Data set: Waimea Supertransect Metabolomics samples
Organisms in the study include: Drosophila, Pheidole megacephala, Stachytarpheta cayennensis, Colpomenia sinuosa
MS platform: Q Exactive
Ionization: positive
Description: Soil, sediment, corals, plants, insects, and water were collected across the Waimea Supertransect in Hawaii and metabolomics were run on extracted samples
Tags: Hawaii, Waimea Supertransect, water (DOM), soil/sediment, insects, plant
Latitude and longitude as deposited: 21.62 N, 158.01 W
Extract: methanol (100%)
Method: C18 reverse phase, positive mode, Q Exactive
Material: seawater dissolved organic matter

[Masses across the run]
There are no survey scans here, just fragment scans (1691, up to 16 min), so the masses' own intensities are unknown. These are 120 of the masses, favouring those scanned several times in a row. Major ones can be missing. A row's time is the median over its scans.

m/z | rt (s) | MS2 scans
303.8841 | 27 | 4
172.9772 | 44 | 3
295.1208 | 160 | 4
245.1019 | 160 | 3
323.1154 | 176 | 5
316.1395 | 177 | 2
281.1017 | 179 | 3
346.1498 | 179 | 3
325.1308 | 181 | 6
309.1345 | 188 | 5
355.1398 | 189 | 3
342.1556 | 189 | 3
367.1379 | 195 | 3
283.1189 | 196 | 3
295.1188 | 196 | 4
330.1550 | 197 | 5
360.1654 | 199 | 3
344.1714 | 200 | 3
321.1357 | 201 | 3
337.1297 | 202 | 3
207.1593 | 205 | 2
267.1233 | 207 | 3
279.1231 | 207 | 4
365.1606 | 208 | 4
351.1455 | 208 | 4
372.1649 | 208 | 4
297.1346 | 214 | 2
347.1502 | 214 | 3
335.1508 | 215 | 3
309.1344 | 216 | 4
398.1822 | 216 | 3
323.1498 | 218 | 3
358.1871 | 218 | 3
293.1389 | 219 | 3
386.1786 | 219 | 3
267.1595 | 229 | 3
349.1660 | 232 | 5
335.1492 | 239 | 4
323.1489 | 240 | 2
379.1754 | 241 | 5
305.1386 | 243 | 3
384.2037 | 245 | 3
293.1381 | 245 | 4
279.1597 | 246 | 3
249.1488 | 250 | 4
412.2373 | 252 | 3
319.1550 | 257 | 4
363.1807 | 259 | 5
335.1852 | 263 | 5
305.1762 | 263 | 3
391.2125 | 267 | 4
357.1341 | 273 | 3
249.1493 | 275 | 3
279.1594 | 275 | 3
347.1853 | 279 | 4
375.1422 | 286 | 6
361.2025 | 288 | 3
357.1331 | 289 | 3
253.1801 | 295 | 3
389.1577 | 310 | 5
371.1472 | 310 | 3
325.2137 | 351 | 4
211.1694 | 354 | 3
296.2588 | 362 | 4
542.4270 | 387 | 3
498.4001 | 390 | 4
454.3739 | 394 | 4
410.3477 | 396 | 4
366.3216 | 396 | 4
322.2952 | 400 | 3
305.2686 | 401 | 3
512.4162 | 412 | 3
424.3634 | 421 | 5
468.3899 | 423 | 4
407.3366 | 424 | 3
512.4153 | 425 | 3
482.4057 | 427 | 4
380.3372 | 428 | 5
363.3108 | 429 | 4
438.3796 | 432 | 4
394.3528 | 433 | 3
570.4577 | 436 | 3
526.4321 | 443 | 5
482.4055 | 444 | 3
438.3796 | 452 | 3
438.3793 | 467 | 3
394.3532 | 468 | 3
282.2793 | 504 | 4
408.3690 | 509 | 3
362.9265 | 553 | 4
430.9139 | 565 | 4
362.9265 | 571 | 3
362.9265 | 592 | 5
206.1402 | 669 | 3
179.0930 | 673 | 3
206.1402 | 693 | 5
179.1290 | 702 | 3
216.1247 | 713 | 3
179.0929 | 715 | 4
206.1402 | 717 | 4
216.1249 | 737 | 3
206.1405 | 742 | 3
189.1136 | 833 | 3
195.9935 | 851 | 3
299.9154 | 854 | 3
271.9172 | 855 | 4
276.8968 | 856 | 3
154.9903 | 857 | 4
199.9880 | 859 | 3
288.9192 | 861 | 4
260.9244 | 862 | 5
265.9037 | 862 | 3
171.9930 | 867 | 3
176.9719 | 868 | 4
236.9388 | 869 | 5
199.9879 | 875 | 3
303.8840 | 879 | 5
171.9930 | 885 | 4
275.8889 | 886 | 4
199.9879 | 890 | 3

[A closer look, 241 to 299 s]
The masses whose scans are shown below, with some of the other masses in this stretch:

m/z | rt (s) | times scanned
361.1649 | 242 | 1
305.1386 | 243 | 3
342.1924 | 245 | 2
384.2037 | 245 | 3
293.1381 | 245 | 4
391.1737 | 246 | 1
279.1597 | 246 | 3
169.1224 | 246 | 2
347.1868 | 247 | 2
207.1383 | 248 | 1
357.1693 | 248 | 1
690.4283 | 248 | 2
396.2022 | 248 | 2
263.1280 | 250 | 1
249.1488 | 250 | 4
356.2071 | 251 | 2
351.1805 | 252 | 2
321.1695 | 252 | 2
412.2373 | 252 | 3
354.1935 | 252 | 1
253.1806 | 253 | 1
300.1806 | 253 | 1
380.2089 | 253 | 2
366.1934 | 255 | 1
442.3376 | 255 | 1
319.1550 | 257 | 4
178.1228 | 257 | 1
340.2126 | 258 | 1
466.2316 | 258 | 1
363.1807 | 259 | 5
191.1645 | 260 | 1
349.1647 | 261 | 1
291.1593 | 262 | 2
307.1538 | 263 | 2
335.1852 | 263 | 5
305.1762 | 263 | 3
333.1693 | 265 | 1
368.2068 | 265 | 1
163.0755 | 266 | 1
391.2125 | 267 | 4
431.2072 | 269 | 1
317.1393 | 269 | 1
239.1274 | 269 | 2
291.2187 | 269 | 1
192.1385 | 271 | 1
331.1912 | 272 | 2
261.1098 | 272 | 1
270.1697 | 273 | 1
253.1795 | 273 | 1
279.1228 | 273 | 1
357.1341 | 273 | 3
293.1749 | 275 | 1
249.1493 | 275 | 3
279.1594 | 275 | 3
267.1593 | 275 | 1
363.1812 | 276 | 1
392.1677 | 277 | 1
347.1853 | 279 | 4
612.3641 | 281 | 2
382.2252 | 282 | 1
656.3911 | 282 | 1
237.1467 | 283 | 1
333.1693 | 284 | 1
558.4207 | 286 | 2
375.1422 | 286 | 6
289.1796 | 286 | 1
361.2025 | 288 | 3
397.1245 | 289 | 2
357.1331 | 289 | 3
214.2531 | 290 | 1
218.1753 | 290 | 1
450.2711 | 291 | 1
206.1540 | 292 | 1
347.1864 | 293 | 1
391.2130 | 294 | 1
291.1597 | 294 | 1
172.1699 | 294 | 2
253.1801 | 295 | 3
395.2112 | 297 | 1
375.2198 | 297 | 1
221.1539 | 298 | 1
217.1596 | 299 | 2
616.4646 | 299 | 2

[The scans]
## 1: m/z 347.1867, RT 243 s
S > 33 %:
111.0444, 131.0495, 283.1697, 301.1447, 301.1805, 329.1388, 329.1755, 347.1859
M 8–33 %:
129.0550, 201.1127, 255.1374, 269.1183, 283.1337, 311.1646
Best ion formula, uncertain: C20H27O5+. (p = 0.84).
Peak assignments:
111.0444: C6H7O2+
129.0550: C6H9O3+
131.0495: C9H7O+
201.1127: C10H17O4+
269.1183: C17H17O3+
283.1337: C18H19O3+
283.1697: C19H23O2+ (CH2O2 + H2O lost)
301.1447: C18H21O4+ (C2H6O lost)
301.1805: C19H25O3+ (CH2O2 lost)
311.1646: C20H23O3+ (2 H2O lost)
329.1755: C20H25O4+ (H2O lost)
347.1859: C20H27O5+ precursor

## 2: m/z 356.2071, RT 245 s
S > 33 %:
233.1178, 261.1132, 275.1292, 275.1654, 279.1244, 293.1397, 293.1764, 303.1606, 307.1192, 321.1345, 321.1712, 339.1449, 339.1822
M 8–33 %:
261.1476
Composition C18H30NO6+; not identified further. (p = 0.99).
Peak assignments:
261.1132: C15H17O4+
275.1292: C16H19O4+
275.1654: C17H23O3+
279.1244: C15H19O5+
293.1397: C16H21O5+
293.1764: C17H25O4+ (CH5NO2 lost)
303.1606: C18H23O4+ (2 H2O + NH3 lost)
321.1712: C18H25O5+ (H2O + NH3 lost)
339.1822: C18H27O6+ (NH3 lost)

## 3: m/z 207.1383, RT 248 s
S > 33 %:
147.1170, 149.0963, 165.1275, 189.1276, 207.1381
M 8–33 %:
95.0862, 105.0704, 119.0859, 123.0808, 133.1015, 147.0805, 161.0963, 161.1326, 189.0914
Composition C13H19O2+; not identified further. (p = 1.00).
Peak assignments:
95.0862: C7H11+
105.0704: C8H9+
119.0859: C9H11+ (C4H8O2 lost)
123.0808: C8H11O+ (C5H8O lost)
133.1015: C10H13+ (C3H6O2 lost)
147.0805: C10H11O+ (C3H8O lost)
147.1170: C11H15+ (C2H4O2 lost)
149.0963: C10H13O+ (C3H6O lost)
161.0963: C11H13O+ (C2H6O lost)
161.1326: C12H17+ (CH2O2 lost)
165.1275: C11H17O+ (C2H2O lost)
189.1276: C13H17O+ (H2O lost)
207.1381: C13H19O2+ precursor

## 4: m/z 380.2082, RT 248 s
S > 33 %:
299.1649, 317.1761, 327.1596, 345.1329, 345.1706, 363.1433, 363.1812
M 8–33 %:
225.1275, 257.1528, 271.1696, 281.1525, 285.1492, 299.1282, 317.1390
Likely formula C20H26O6 ([M+NH4]+, ion C20H30NO6+). (p = 0.94).
Peak assignments:
271.1696: C18H23O2+
285.1492: C18H21O3+
299.1282: C18H19O4+
299.1649: C19H23O3+
317.1390: C18H21O5+
317.1761: C19H25O4+ (CH5NO2 lost)
327.1596: C20H23O4+ (2 H2O + NH3 lost)
345.1706: C20H25O5+ (H2O + NH3 lost)
363.1812: C20H27O6+ (NH3 lost)

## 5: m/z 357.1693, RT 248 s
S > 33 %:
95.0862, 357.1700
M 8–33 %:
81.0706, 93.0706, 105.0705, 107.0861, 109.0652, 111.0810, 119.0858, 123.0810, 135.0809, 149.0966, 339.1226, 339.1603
Composition C21H25O5+; not identified further. (p = 0.96).
Peak assignments:
81.0706: C6H9+
93.0706: C7H9+
95.0862: C7H11+
105.0705: C8H9+
107.0861: C8H11+
109.0652: C7H9O+
111.0810: C7H11O+
119.0858: C9H11+
123.0810: C8H11O+
135.0809: C9H11O+
149.0966: C10H13O+
339.1603: C21H23O4+ (H2O lost)
357.1700: C21H25O5+ precursor

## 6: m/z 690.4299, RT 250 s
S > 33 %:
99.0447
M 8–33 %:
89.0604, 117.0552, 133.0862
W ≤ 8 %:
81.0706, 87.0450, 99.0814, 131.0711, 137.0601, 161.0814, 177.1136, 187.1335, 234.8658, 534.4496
Likely formula C31H60O15 ([M+NH4]+, ion C31H64NO15+). (p = 0.98).
Chance of each structure for C31H60O15 [M+NH4]+:
C#CCOCCOCCOCCOCCOCCOCCOCCOCCOCCOCCOCCOCCOCCOCCO 0.19
C=CC(=O)OCCOCCOCCOCCOCCOCCOCCOCCOCCOCCOCCOCCOCCOCC 0.06
something else 0.75
Peak assignments:
87.0450: C4H7O2+
89.0604: C4H9O2+
99.0447: C5H7O2+
99.0814: C6H11O+
117.0552: C5H9O3+
133.0862: C6H13O3+
161.0814: C7H13O4+

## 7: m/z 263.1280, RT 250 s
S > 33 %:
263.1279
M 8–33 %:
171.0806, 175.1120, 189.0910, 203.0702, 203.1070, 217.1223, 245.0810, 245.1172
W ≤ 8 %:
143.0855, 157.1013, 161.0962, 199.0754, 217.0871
Composition C15H19O4+; not identified further. (p = 1.00).
Peak assignments:
143.0855: C11H11+
157.1013: C12H13+
161.0962: C11H13O+
171.0806: C12H11O+ (C3H8O3 lost)
175.1120: C12H15O+ (C3H4O3 lost)
189.0910: C12H13O2+ (C3H6O2 lost)
199.0754: C13H11O2+
203.0702: C12H11O3+ (C3H8O lost)
203.1070: C13H15O2+ (C2H4O2 lost)
217.0871: C13H13O3+ (C2H6O lost)
217.1223: C14H17O2+ (CH2O2 lost)
245.1172: C15H17O3+ (H2O lost)
263.1279: C15H19O4+ precursor

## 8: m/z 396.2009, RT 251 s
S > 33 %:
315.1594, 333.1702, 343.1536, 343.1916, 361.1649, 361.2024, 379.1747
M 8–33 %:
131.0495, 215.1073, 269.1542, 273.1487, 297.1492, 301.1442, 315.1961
Likely formula C20H26O7 ([M+NH4]+, ion C20H30NO7+). (p = 0.94).
Peak assignments:
131.0495: C9H7O+
215.1073: C14H15O2+
269.1542: C18H21O2+
273.1487: C17H21O3+
297.1492: C19H21O3+
301.1442: C18H21O4+
315.1594: C19H23O4+
333.1702: C19H25O5+ (CH5NO2 lost)
361.1649: C20H25O6+ (H2O + NH3 lost)

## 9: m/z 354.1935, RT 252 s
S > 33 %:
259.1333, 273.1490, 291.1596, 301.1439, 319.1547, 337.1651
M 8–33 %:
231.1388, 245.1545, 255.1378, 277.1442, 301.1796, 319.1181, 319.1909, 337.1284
Likely formula C18H24O6 ([M+NH4]+, ion C18H28NO6+). (p = 0.96).
Peak assignments:
231.1388: C15H19O2+
245.1545: C16H21O2+
255.1378: C17H19O2+
259.1333: C16H19O3+
273.1490: C17H21O3+
277.1442: C16H21O4+ (C2H7NO2 lost)
291.1596: C17H23O4+ (CH5NO2 lost)
301.1439: C18H21O4+ (2 H2O + NH3 lost)
319.1547: C18H23O5+ (H2O + NH3 lost)
337.1651: C18H25O6+ (NH3 lost)

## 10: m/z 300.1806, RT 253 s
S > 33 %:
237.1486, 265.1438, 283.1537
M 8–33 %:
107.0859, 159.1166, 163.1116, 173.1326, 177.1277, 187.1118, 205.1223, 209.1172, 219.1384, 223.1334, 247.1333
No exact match. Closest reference: 3-[4-methyl-1-(2-methylpropanoyl)-3-oxocyclohexyl]butanoic acid, CC(C)C(=O)C1(C(C)CC(=O)O)CCC(C)C(=O)C1 ([M+NH4]+ 286.2013), shifted by +13.9793 (+O -H2). Ion C15H26NO5+, neutral C15H22O5. The formula is firmer than the structure.
Peak assignments:
107.0859: C8H11+
163.1116: C11H15O+
173.1326: C13H17+
177.1277: C12H17O+
187.1118: C13H15O+
205.1223: C13H17O2+
209.1172: C12H17O3+ (C3H9NO2 lost)
219.1384: C14H19O2+
237.1486: C14H21O3+ (CH5NO2 lost)
247.1333: C15H19O3+ (2 H2O + NH3 lost)
265.1438: C15H21O4+ (H2O + NH3 lost)
283.1537: C15H23O5+ (NH3 lost)

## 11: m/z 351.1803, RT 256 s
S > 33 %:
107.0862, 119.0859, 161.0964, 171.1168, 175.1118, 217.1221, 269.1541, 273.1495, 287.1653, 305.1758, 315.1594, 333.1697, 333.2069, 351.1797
Likely formula C19H26O6 ([M+H]+, ion C19H27O6+). (p = 0.87).
Peak assignments:
107.0862: C8H11+
119.0859: C9H11+
161.0964: C11H13O+
171.1168: C13H15+
175.1118: C12H15O+
269.1541: C18H21O2+
273.1495: C17H21O3+ (C2H6O3 lost)
287.1653: C18H23O3+ (CH2O2 + H2O lost)
305.1758: C18H25O4+ (CH2O2 lost)
315.1594: C19H23O4+ (2 H2O lost)
333.1697: C19H25O5+ (H2O lost)
351.1797: C19H27O6+ precursor

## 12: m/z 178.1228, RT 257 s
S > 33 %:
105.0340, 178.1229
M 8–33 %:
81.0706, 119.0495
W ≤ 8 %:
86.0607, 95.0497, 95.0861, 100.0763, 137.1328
Composition C11H16NO+; not identified further. (p = 1.00).
Peak assignments:
81.0706: C6H9+ (C5H7NO lost)
105.0340: C7H5O+ (C4H11N lost)
119.0495: C8H7O+ (C3H9N lost)
178.1229: C11H16NO+ precursor

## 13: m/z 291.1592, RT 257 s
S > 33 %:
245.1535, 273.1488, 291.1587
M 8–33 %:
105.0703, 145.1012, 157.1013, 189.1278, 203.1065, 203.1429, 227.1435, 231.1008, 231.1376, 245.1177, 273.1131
Composition C17H23O4+; not identified further. (p = 1.00).
Peak assignments:
105.0703: C8H9+
145.1012: C11H13+
157.1013: C12H13+
189.1278: C13H17O+
203.1065: C13H15O2+ (C4H8O2 lost)
203.1429: C14H19O+ (C3H4O3 lost)
227.1435: C16H19O+ (CH2O2 + H2O lost)
245.1177: C15H17O3+ (C2H6O lost)
245.1535: C16H21O2+ (CH2O2 lost)
273.1488: C17H21O3+ (H2O lost)
291.1587: C17H23O4+ precursor

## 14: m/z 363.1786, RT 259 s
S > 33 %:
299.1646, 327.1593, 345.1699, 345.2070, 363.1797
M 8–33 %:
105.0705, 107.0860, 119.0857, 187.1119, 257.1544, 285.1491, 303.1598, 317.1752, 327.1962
Likely formula C20H26O6 ([M+H]+, ion C20H27O6+). (p = 0.91).
Peak assignments:
105.0705: C8H9+
107.0860: C8H11+
119.0857: C9H11+
187.1119: C13H15O+
257.1544: C17H21O2+
285.1491: C18H21O3+ (C2H6O3 lost)
299.1646: C19H23O3+ (CH2O2 + H2O lost)
303.1598: C18H23O4+ (C2H4O2 lost)
317.1752: C19H25O4+ (CH2O2 lost)
327.1593: C20H23O4+ (2 H2O lost)
345.1699: C20H25O5+ (H2O lost)
363.1797: C20H27O6+ precursor

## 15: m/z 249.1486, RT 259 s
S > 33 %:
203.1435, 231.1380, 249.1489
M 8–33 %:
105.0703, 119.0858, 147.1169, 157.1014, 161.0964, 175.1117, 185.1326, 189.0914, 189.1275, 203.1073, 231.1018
Composition C15H21O3+; not identified further. (p = 1.00).
Peak assignments:
105.0703: C8H9+
119.0858: C9H11+
147.1169: C11H15+
157.1014: C12H13+ (C3H8O3 lost)
161.0964: C11H13O+ (C4H8O2 lost)
175.1117: C12H15O+ (C3H6O2 lost)
185.1326: C14H17+ (CH2O2 + H2O lost)
189.0914: C12H13O2+ (C3H8O lost)
189.1275: C13H17O+ (C2H4O2 lost)
203.1073: C13H15O2+ (C2H6O lost)
203.1435: C14H19O+ (CH2O2 lost)
231.1380: C15H19O2+ (H2O lost)
249.1489: C15H21O3+ precursor

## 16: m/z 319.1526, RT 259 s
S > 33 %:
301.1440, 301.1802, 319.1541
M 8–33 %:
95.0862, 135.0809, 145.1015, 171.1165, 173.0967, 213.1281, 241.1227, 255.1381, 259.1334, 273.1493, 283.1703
Composition C18H23O5+; not identified further. (p = 1.00).
Peak assignments:
95.0862: C7H11+
135.0809: C9H11O+
145.1015: C11H13+
171.1165: C13H15+
173.0967: C12H13O+
213.1281: C15H17O+
241.1227: C16H17O2+ (C2H6O3 lost)
255.1381: C17H19O2+ (CH2O2 + H2O lost)
259.1334: C16H19O3+ (C2H4O2 lost)
273.1493: C17H21O3+ (CH2O2 lost)
301.1440: C18H21O4+ (H2O lost)
319.1541: C18H23O5+ precursor

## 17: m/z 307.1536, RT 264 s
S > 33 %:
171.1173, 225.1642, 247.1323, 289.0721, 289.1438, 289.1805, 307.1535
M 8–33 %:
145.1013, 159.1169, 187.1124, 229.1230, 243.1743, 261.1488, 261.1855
Composition C17H23O5+; not identified further. (p = 1.00).
Peak assignments:
145.1013: C11H13+
159.1169: C12H15+
171.1173: C13H15+
187.1124: C13H15O+
229.1230: C15H17O2+ (C2H6O3 lost)
261.1488: C16H21O3+ (CH2O2 lost)
289.1438: C17H21O4+ (H2O lost)
307.1535: C17H23O5+ precursor

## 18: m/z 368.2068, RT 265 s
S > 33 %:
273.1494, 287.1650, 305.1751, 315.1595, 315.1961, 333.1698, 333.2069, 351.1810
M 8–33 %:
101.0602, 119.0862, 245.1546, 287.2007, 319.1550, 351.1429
Likely formula C19H26O6 ([M+NH4]+, ion C19H30NO6+). (p = 0.97).
Peak assignments:
101.0602: C5H9O2+
119.0862: C9H11+
245.1546: C16H21O2+
273.1494: C17H21O3+
287.1650: C18H23O3+
305.1751: C18H25O4+ (CH5NO2 lost)
315.1595: C19H23O4+ (2 H2O + NH3 lost)
319.1550: C18H23O5+
333.1698: C19H25O5+ (H2O + NH3 lost)
351.1810: C19H27O6+ (NH3 lost)

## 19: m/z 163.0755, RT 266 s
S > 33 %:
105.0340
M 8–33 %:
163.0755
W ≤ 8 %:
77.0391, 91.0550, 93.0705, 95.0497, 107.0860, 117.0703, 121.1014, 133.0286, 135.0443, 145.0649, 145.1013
Composition C10H11O2+; not identified further. (p = 1.00).
Peak assignments:
95.0497: C6H7O+ (C4H4O lost)
105.0340: C7H5O+ (C3H6O lost)
163.0755: C10H11O2+ precursor

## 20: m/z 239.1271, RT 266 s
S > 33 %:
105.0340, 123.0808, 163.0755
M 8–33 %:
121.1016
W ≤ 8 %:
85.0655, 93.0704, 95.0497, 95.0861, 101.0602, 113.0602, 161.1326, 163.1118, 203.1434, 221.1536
Likely formula C13H18O4 ([M+H]+, ion C13H19O4+). (p = 0.95).
Peak assignments:
85.0655: C5H9O+
95.0497: C6H7O+
101.0602: C5H9O2+
105.0340: C7H5O+
121.1016: C9H13+
123.0808: C8H11O+
163.0755: C10H11O2+ (C3H8O2 lost)
163.1118: C11H15O+ (C2H4O3 lost)

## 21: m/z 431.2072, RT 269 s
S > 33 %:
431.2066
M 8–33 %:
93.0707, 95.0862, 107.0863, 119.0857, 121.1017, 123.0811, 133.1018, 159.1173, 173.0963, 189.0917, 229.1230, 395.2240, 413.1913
Composition C24H31O7+; not identified further. (p = 0.97).
Peak assignments:
93.0707: C7H9+
95.0862: C7H11+
107.0863: C8H11+
119.0857: C9H11+
121.1017: C9H13+
123.0811: C8H11O+
133.1018: C10H13+
159.1173: C12H15+
173.0963: C12H13O+
189.0917: C12H13O2+
229.1230: C15H17O2+
431.2066: C24H31O7+ precursor

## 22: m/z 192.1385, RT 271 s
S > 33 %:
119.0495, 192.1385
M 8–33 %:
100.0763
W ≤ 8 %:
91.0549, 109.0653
DEET, CCN(CC)C(=O)c1cccc(C)c1; C12H17NO, [M+H]+. No standard was run. (p = 0.94).
Chance of each structure for C12H17NO [M+H]+:
DEET, CCN(CC)C(=O)c1cccc(C)c1 0.94
something else 0.06
Peak assignments:
91.0549: C7H7+ from *c1cccc(C)c1
100.0763: C5H10NO+ from *C(=O)N(CC)CC
119.0495: C8H7O+ from *C(=O)c1cccc(C)c1
192.1385: C12H18NO+ precursor

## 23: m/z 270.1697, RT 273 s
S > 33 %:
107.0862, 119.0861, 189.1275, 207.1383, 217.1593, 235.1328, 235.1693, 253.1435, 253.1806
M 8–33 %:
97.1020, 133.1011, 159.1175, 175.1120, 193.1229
Best ion formula, uncertain: C14H24NO4+. (p = 0.84).
Peak assignments:
97.1020: C7H13+
107.0862: C8H11+
119.0861: C9H11+
133.1011: C10H13+
159.1175: C12H15+
175.1120: C12H15O+
189.1275: C13H17O+
193.1229: C12H17O2+ (C2H7NO2 lost)
207.1383: C13H19O2+ (CH5NO2 lost)
235.1328: C14H19O3+ (H2O + NH3 lost)
253.1435: C14H21O4+ (NH3 lost)

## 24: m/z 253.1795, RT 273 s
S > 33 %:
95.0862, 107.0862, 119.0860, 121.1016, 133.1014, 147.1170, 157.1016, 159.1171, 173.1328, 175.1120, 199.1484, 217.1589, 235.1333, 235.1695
Composition C15H25O3+; not identified further. (p = 1.00).
Peak assignments:
95.0862: C7H11+
107.0862: C8H11+
119.0860: C9H11+
121.1016: C9H13+
133.1014: C10H13+
147.1170: C11H15+
157.1016: C12H13+
159.1171: C12H15+
173.1328: C13H17+
175.1120: C12H15O+
199.1484: C15H19+ (3 H2O lost)
217.1589: C15H21O+ (2 H2O lost)
235.1695: C15H23O2+ (H2O lost)

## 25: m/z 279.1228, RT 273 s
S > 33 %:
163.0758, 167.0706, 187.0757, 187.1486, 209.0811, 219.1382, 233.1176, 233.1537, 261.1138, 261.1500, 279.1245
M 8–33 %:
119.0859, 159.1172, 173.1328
Composition C15H19O5+; not identified further. (p = 1.00).
Peak assignments:
119.0859: C9H11+
159.1172: C12H15+
163.0758: C10H11O2+
167.0706: C9H11O3+
173.1328: C13H17+
187.0757: C12H11O2+ (C3H8O3 lost)
209.0811: C11H13O4+ (C4H6O lost)
233.1176: C14H17O3+ (CH2O2 lost)
261.1138: C15H17O4+ (H2O lost)
279.1245: C15H19O5+ precursor

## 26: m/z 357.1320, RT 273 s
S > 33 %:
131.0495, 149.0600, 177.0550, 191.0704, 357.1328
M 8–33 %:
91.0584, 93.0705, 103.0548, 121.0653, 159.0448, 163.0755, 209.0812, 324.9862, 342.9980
Composition C20H21O6+; not identified further. (p = 0.94).
Peak assignments:
93.0705: C7H9+
103.0548: C8H7+
121.0653: C8H9O+
131.0495: C9H7O+
149.0600: C9H9O2+
159.0448: C10H7O2+
163.0755: C10H11O2+
177.0550: C10H9O3+
191.0704: C11H11O3+
209.0812: C11H13O4+
357.1328: C20H21O6+ precursor

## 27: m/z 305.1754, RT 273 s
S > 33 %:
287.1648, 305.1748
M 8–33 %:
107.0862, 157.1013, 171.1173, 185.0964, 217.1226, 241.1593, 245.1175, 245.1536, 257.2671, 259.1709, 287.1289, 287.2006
Composition C18H25O4+; not identified further. (p = 1.00).
Peak assignments:
107.0862: C8H11+
157.1013: C12H13+
171.1173: C13H15+
185.0964: C13H13O+
217.1226: C14H17O2+ (C4H8O2 lost)
241.1593: C17H21O+ (CH2O2 + H2O lost)
245.1175: C15H17O3+ (C3H8O lost)
245.1536: C16H21O2+ (C2H4O2 lost)
259.1709: C17H23O2+ (CH2O2 lost)
287.1648: C18H23O3+ (H2O lost)
305.1748: C18H25O4+ precursor

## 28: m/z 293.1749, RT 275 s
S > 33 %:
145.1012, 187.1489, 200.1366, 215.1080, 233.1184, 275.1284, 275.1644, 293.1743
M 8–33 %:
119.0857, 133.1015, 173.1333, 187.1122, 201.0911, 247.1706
Composition C17H25O4+; not identified further. (p = 1.00).
Peak assignments:
119.0857: C9H11+
133.1015: C10H13+
145.1012: C11H13+
173.1333: C13H17+
187.1122: C13H15O+
187.1489: C14H19+
215.1080: C14H15O2+
233.1184: C14H17O3+ (C3H8O lost)
247.1706: C16H23O2+ (CH2O2 lost)
275.1644: C17H23O3+ (H2O lost)
293.1743: C17H25O4+ precursor

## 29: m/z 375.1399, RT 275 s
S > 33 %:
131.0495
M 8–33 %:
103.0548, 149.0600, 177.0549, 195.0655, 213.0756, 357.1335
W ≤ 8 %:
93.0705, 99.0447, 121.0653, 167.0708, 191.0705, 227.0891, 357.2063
By mass alone: 121.0653 C8H9O+, 103.0548 C8H7+, 99.0447 C5H7O2+, 93.0705 C7H9+. No confident formula. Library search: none.

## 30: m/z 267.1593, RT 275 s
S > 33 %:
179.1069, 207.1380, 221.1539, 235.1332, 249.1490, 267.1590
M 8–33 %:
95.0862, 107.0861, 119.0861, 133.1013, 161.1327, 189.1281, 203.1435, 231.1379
Likely formula C15H22O4 ([M+H]+, ion C15H23O4+). (p = 0.71).
Chance of each structure for C15H22O4 [M+H]+:
CC1=COC2OC3(C)CCC4C(C)CCC1C24OO3 0.16
Deoxyartemisinin, CC1CCC2C(C)C(=O)OC3OC4(C)CCC1C32O4 0.04
something else 0.80
Peak assignments:
95.0862: C7H11+
107.0861: C8H11+
119.0861: C9H11+
133.1013: C10H13+
161.1327: C12H17+
179.1069: C11H15O2+ (C4H8O2 lost)
189.1281: C13H17O+ (C2H6O3 lost)
203.1435: C14H19O+ (CH2O2 + H2O lost)
207.1380: C13H19O2+ (C2H4O2 lost)
221.1539: C14H21O2+ (CH2O2 lost)
231.1379: C15H19O2+ (2 H2O lost)
235.1332: C14H19O3+ (CH4O lost)
249.1490: C15H21O3+ (H2O lost)
267.1590: C15H23O4+ precursor

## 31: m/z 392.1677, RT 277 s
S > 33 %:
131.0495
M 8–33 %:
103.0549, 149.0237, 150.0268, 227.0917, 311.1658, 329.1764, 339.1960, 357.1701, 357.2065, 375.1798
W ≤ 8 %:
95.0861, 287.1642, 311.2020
Best ion formula, uncertain: C18H27NNaO7+. This ion alone may not settle the call. (p = 0.88).
Peak assignments:
95.0861: C7H11+
103.0549: C8H7+
131.0495: C9H7O+
149.0237: C8H5O3+
227.0917: C11H15O5+
287.1642: C16H24NaO3+

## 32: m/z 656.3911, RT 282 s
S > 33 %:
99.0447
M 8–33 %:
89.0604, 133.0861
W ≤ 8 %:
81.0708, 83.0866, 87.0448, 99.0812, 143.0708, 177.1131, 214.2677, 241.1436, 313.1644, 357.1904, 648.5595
By mass alone: 99.0447 C5H7O2+, 89.0604 C4H9O2+. Ranked ion formulas (unconfirmed): C32H60NNaO9P+ 0.17. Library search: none.

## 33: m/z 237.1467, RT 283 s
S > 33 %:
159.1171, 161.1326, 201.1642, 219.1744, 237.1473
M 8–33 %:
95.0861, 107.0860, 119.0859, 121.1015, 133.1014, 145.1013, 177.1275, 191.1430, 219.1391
Likely formula C12H22O3 ([M+Na]+, ion C12H22NaO3+). This ion alone may not settle the call. (p = 0.79).
Peak assignments:
95.0861: C7H11+
107.0860: C8H11+
119.0859: C9H11+
121.1015: C9H13+
133.1014: C10H13+
145.1013: C11H13+
159.1171: C12H15+
161.1326: C12H17+
177.1275: C12H17O+
237.1473: C12H22NaO3+ precursor

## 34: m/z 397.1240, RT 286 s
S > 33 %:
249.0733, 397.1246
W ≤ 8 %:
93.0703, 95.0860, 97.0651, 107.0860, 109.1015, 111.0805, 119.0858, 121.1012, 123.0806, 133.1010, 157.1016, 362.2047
Ranked ion formulas (unconfirmed): C17H21N2O9+ 0.61. If right, neutral C17H20N2O9, [M+H]+. If C17H21N2O9+: fragment formulas: 249.0733 C8H13N2O7+, 157.1016 C12H13+, 133.1010 C10H13+, 123.0806 C8H11O+, 121.1012 C9H13+, 119.0858 C9H11+, 111.0805 C7H11O+, 109.1015 C8H13+, 107.0860 C8H11+, 97.0651 C6H9O+, 95.0860 C7H11+, 93.0703 C7H9+. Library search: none.

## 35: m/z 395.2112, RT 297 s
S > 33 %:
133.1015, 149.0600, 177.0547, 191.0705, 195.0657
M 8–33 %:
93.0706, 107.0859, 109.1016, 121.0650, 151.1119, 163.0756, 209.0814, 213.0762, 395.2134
By mass alone: 133.1015 C10H13+, 109.1016 C8H13+, 107.0859 C8H11+, 93.0706 C7H9+. Ranked ion formulas (unconfirmed): C18H37O5P2+ 0.19. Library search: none.

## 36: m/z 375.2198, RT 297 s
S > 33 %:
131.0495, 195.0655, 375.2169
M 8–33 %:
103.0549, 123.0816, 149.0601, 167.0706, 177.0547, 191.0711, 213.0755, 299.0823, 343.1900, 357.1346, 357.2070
By mass alone: 123.0816 C8H11O+, 103.0549 C8H7+. Ranked ion formulas (unconfirmed): C19H35O5S+ 0.42. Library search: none.

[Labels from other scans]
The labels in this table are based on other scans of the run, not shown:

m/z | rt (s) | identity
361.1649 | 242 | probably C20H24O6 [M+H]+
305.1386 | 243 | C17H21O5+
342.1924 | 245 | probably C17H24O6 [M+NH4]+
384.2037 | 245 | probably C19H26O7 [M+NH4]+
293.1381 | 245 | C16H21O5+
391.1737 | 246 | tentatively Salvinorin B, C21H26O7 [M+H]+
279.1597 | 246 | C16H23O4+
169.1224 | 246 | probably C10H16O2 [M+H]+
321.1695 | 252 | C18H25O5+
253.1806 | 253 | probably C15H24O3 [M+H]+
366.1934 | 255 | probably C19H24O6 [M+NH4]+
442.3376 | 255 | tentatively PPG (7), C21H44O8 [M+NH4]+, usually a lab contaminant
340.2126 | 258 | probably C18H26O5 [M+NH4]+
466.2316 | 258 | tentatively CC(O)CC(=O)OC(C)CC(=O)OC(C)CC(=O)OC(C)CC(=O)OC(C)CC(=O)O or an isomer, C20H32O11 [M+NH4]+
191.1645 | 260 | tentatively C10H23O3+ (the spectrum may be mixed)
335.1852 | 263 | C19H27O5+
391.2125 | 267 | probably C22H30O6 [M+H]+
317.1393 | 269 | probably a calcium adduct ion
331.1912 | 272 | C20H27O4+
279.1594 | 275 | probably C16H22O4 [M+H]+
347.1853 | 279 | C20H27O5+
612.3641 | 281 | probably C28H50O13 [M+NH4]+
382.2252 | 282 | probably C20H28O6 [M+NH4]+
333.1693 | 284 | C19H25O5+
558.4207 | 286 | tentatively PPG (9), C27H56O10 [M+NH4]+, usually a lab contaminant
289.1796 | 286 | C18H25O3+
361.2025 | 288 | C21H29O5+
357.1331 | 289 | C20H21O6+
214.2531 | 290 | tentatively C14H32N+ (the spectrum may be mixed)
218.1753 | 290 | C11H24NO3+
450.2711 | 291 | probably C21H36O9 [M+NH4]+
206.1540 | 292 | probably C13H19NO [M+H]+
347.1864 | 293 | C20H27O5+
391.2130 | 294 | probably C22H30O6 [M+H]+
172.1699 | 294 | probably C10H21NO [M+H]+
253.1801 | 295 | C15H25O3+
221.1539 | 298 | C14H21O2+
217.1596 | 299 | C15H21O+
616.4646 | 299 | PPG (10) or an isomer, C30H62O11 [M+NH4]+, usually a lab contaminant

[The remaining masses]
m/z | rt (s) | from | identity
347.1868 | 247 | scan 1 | tentatively C20H27O5+
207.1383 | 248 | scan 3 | C13H19O2+
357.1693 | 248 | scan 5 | C21H25O5+
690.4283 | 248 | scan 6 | probably C31H60O15 [M+NH4]+
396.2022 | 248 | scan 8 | probably C20H26O7 [M+NH4]+
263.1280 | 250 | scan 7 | C15H19O4+
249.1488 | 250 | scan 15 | C15H21O3+
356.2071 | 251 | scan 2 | C18H30NO6+
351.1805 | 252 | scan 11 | probably C19H26O6 [M+H]+
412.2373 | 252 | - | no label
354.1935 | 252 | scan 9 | probably C18H24O6 [M+NH4]+
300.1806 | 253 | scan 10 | probably C15H22O5 [M+NH4]+
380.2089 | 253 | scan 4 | probably C20H26O6 [M+NH4]+
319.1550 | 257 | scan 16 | C18H23O5+
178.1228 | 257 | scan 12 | C11H16NO+
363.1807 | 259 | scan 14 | probably C20H26O6 [M+H]+
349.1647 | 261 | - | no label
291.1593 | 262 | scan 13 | C17H23O4+
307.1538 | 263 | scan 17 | C17H23O5+
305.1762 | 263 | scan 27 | C18H25O4+
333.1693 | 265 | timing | probably [M+H-H2O]+ of the molecule that gives 368.2068 (C19H26O6)
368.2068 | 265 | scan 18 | probably C19H26O6 [M+NH4]+
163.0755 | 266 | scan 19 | C10H11O2+
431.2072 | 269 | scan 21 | C24H31O7+
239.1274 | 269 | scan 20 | probably C13H18O4 [M+H]+
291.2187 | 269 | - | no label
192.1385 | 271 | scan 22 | DEET, C12H17NO [M+H]+
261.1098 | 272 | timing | probably [M+Na]+ of the molecule that gives 239.1274 (C13H18O4)
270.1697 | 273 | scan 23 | tentatively C14H24NO4+
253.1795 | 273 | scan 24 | C15H25O3+
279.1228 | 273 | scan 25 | C15H19O5+
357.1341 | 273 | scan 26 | C20H21O6+
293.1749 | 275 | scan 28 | C17H25O4+
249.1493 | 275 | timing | probably [M+H-H2O]+ of the molecule that gives 267.1593 (C15H22O4)
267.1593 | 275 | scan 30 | probably C15H22O4 [M+H]+
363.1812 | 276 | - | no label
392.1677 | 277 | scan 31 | tentatively C18H27NNaO7+
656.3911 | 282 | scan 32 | no label
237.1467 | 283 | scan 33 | probably C12H22O3 [M+Na]+
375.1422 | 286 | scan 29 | no label
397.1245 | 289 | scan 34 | no label
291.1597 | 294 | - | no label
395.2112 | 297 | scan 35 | no label
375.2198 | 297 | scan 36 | no label

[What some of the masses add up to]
- At 265 s, 2 masses probably come from one molecule, C19H26O6: 368.2068 [M+NH4]+ and 333.1693 [M+H-H2O]+.
- At 269 s, 2 masses probably come from one molecule, C13H18O4: 239.1274 [M+H]+ and 261.1098 [M+Na]+.
- At 275 s, 2 masses probably come from one molecule, C15H22O4: 267.1593 [M+H]+ and 249.1493 [M+H-H2O]+.